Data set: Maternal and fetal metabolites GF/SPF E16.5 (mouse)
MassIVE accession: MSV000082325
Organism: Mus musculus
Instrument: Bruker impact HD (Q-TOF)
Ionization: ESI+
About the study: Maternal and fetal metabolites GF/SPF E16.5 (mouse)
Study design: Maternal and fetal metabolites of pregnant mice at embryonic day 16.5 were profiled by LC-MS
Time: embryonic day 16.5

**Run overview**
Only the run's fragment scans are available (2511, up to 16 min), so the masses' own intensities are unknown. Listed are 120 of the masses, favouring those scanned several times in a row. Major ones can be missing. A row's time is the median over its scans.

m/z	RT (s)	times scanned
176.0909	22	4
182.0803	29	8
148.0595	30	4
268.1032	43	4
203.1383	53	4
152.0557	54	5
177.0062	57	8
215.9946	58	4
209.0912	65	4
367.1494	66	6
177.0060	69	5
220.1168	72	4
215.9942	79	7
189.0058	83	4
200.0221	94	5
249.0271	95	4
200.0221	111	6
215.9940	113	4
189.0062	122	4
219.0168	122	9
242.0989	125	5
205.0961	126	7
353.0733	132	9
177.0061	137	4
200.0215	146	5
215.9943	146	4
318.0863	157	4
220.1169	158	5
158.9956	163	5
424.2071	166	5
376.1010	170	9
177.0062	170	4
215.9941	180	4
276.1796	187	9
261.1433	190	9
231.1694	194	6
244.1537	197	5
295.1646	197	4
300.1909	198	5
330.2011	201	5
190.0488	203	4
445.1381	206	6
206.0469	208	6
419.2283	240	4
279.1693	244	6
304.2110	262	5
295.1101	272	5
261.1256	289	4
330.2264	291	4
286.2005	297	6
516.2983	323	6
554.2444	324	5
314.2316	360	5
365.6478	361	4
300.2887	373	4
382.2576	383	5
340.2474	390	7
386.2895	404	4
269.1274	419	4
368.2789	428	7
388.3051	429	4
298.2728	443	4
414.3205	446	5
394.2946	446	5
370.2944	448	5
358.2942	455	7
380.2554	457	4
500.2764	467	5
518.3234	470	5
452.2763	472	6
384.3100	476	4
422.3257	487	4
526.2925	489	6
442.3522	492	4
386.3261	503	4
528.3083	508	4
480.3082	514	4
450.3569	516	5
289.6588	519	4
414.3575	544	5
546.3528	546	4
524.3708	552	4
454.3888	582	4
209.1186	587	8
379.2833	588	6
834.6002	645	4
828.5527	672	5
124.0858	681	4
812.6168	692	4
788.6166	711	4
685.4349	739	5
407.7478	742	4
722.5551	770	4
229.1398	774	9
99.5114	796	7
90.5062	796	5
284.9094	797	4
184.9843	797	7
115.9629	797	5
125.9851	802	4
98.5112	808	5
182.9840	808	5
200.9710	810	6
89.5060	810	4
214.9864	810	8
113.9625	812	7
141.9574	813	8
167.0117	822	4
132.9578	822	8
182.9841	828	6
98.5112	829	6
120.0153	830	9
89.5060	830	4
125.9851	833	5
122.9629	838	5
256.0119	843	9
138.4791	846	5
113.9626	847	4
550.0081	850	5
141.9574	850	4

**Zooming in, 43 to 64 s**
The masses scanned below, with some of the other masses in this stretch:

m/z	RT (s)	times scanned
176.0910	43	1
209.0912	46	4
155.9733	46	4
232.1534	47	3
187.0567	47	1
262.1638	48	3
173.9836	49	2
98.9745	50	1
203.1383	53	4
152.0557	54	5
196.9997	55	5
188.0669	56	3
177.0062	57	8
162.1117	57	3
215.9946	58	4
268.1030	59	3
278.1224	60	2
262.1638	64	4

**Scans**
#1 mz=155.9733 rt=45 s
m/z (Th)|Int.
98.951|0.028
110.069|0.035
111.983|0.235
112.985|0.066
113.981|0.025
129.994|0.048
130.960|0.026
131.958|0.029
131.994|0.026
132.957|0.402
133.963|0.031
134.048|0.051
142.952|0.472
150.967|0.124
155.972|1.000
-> Reads as inorganic or metal-containing ion.

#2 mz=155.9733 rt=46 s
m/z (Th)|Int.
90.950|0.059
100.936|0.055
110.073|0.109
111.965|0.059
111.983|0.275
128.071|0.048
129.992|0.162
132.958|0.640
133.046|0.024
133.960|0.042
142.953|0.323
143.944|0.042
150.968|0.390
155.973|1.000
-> Reads as inorganic or metal-containing ion.

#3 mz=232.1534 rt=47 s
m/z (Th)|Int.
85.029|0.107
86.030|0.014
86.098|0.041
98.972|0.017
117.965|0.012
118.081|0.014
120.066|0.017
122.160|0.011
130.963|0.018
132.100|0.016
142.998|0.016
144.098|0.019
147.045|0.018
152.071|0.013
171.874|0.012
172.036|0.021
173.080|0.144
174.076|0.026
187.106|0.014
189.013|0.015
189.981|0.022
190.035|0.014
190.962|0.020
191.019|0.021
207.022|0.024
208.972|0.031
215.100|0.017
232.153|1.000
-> Best ion formula, uncertain: C11H22NO4+.

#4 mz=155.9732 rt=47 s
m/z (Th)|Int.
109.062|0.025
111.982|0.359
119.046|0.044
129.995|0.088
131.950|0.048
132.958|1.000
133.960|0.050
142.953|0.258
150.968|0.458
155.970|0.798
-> Reads as inorganic or metal-containing ion.

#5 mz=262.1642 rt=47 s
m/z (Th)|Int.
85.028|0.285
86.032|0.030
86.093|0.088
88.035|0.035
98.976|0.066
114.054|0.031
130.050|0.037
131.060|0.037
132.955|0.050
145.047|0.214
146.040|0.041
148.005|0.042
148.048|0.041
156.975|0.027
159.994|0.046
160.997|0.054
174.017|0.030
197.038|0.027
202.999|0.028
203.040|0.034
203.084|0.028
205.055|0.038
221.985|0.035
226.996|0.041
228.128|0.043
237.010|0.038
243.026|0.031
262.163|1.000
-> Best ion formula, uncertain: C12H24NO5+. This scan alone may not settle the call.

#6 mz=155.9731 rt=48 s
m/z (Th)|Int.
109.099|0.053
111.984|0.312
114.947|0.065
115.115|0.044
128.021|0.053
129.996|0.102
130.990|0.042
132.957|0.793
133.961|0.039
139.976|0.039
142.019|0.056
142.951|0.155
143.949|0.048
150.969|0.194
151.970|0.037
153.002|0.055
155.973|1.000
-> Reads as inorganic or metal-containing ion.

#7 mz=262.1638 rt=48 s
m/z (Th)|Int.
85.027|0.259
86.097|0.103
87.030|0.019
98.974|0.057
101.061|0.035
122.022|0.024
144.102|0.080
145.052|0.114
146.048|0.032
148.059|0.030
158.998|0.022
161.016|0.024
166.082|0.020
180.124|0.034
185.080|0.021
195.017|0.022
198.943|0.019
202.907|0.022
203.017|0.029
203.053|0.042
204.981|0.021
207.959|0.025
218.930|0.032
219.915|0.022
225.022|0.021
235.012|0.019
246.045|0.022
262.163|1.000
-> Fragments are those of a acylcarnitine. Mass fits CAR 5:0;O, C12H23NO5, as [M+H]+.
Annotated peaks:
m/z 262.163 C12H24NO5+ precursor
m/z 185.080 C9H13O4+
m/z 148.059 C5H10NO4+
m/z 144.102 C7H14NO2+
m/z 122.022 C6H4NO2+
m/z 86.097 C5H12N+
m/z 85.027 C4H5O2+

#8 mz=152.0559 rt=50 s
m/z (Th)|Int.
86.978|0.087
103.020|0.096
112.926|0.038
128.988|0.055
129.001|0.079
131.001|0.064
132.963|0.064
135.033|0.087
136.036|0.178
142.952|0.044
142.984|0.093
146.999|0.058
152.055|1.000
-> Best ion formula, uncertain: C5H6N5O+.

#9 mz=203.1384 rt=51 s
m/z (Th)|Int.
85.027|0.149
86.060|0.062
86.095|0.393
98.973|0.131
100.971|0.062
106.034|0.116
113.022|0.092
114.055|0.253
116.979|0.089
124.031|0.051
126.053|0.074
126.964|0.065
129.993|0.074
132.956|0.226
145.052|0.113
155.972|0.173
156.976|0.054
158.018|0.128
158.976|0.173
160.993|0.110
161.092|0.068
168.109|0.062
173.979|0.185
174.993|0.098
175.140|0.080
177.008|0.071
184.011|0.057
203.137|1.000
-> Best ion formula, uncertain: C9H19N2O3+.

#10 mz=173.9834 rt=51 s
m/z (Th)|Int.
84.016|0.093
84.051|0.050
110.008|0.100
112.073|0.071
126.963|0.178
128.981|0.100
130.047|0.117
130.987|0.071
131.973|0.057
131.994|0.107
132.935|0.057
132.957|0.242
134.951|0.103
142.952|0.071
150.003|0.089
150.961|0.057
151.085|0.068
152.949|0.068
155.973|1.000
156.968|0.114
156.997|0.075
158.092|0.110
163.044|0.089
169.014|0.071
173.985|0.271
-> C5H4NO4S+; most likely C5H3NO4S as [M+H]+. No structure assigned. This scan alone may not settle the call.
Annotated peaks:
m/z 173.985 C5H4NO4S+ precursor
m/z 131.973 C3H2NO3S+ loss of C2H2O

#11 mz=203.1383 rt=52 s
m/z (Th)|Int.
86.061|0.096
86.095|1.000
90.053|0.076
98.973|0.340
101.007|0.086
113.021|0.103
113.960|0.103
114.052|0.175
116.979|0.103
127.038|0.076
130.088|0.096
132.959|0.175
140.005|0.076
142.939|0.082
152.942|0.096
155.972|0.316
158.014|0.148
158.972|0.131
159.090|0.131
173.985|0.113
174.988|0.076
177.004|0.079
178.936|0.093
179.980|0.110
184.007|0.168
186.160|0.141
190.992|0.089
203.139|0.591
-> Ion formula C9H19N2O3+; adduct and structure open. This scan alone may not settle the call. Much of the strong signal is not assigned to this ion.

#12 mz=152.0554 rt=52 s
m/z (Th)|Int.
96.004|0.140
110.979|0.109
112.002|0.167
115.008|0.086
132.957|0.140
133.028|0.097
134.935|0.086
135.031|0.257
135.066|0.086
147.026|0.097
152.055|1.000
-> Best ion formula, uncertain: C5H6N5O+. This scan alone may not settle the call.

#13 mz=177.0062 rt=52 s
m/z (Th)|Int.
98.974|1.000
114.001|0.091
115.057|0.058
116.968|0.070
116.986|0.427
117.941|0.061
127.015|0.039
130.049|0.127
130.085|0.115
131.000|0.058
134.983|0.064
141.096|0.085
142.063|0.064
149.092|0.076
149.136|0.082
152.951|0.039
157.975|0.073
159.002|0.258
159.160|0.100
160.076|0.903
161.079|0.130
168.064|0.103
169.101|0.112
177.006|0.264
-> Reads as inorganic or metal-containing ion. This scan alone may not settle the call.

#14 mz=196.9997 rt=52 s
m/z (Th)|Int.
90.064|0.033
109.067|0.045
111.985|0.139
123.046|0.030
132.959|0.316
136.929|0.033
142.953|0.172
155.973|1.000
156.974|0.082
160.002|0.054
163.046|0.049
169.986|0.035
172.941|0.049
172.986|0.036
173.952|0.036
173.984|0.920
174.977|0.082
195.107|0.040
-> Reads as inorganic or metal-containing ion.

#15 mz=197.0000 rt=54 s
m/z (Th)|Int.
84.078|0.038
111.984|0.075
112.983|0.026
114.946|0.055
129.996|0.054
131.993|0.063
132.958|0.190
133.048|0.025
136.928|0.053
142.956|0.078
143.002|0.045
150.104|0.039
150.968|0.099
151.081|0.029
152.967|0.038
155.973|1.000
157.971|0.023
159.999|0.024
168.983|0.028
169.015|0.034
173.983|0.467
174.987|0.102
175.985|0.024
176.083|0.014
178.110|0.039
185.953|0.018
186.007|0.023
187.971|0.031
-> Reads as inorganic or metal-containing ion.

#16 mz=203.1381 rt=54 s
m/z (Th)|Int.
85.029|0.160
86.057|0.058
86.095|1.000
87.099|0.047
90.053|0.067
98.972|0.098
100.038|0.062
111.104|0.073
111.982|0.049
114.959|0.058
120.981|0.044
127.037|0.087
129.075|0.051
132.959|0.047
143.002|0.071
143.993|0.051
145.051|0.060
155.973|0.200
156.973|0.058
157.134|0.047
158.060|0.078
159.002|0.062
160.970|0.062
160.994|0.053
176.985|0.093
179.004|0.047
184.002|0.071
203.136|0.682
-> C9H19N2O3+; most likely C9H18N2O3 as [M+H]+. No structure assigned. Class: Carboxylic acids and derivatives.
Annotated peaks:
m/z 203.136 C9H19N2O3+ precursor
m/z 100.038 C4H6NO2+
m/z 90.053 C3H8NO2+
m/z 86.095 C5H12N+

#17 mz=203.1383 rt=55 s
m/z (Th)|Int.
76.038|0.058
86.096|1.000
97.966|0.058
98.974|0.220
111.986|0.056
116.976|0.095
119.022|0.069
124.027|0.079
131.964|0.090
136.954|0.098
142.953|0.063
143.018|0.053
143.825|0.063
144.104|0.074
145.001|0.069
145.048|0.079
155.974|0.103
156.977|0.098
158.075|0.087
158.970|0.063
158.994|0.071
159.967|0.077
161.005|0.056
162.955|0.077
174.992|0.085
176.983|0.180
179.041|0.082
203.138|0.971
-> Ion formula C9H19N2O3+; adduct and structure open. Class: Carboxylic acids and derivatives.
Annotated peaks:
m/z 203.138 C9H19N2O3+ precursor
m/z 86.096 C5H12N+
m/z 76.038 C2H6NO2+

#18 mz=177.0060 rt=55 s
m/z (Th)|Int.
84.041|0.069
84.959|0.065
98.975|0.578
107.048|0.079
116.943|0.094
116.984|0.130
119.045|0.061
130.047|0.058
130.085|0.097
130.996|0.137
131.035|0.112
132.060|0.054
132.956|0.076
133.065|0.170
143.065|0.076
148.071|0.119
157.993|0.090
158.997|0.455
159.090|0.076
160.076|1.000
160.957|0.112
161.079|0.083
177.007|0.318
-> Reads as inorganic or metal-containing ion. This scan alone may not settle the call.

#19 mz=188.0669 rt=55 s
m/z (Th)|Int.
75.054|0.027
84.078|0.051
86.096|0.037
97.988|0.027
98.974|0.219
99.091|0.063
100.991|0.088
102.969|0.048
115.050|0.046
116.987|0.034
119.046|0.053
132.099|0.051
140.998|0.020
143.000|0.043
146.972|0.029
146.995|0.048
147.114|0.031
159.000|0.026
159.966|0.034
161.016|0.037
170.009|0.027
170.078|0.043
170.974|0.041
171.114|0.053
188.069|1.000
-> Small ions: 99.091 C5H11N2+.

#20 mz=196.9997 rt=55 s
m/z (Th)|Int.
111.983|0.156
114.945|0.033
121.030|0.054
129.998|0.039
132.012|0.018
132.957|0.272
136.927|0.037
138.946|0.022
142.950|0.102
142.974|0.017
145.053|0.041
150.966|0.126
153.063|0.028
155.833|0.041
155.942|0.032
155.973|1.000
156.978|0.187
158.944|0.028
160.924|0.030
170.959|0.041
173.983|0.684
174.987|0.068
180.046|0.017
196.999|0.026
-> Reads as inorganic or metal-containing ion.

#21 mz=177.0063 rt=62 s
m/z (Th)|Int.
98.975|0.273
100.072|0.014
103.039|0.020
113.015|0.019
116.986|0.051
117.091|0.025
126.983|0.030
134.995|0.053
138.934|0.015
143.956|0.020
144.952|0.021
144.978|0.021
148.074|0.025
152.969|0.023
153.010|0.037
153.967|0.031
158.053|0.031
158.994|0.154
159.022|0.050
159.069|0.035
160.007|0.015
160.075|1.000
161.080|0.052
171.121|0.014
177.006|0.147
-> Reads as inorganic or metal-containing ion. This scan alone may not settle the call.

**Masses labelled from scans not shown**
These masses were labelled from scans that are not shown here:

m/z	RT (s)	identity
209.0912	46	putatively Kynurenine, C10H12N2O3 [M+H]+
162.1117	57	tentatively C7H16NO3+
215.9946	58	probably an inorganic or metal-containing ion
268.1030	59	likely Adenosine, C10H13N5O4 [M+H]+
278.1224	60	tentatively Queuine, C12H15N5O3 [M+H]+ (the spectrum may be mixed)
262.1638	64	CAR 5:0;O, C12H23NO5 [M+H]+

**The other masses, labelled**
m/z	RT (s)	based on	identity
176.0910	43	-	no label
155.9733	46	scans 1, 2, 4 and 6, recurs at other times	probably an inorganic or metal-containing ion (perhaps background, or a peak's tail)
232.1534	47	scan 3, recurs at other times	tentatively C11H22NO4+ (perhaps background, or a peak's tail)
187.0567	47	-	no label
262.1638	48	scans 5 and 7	CAR 5:0;O, C12H23NO5 [M+H]+
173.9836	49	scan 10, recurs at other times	probably C5H3NO4S [M+H]+ (perhaps background, or a peak's tail)
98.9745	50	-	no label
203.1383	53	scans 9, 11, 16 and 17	probably C9H18N2O3 [M+H]+
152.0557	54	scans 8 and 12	tentatively C5H6N5O+
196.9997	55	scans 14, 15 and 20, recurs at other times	probably an inorganic or metal-containing ion (perhaps background, or a peak's tail)
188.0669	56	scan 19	no label
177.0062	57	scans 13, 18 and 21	probably an inorganic or metal-containing ion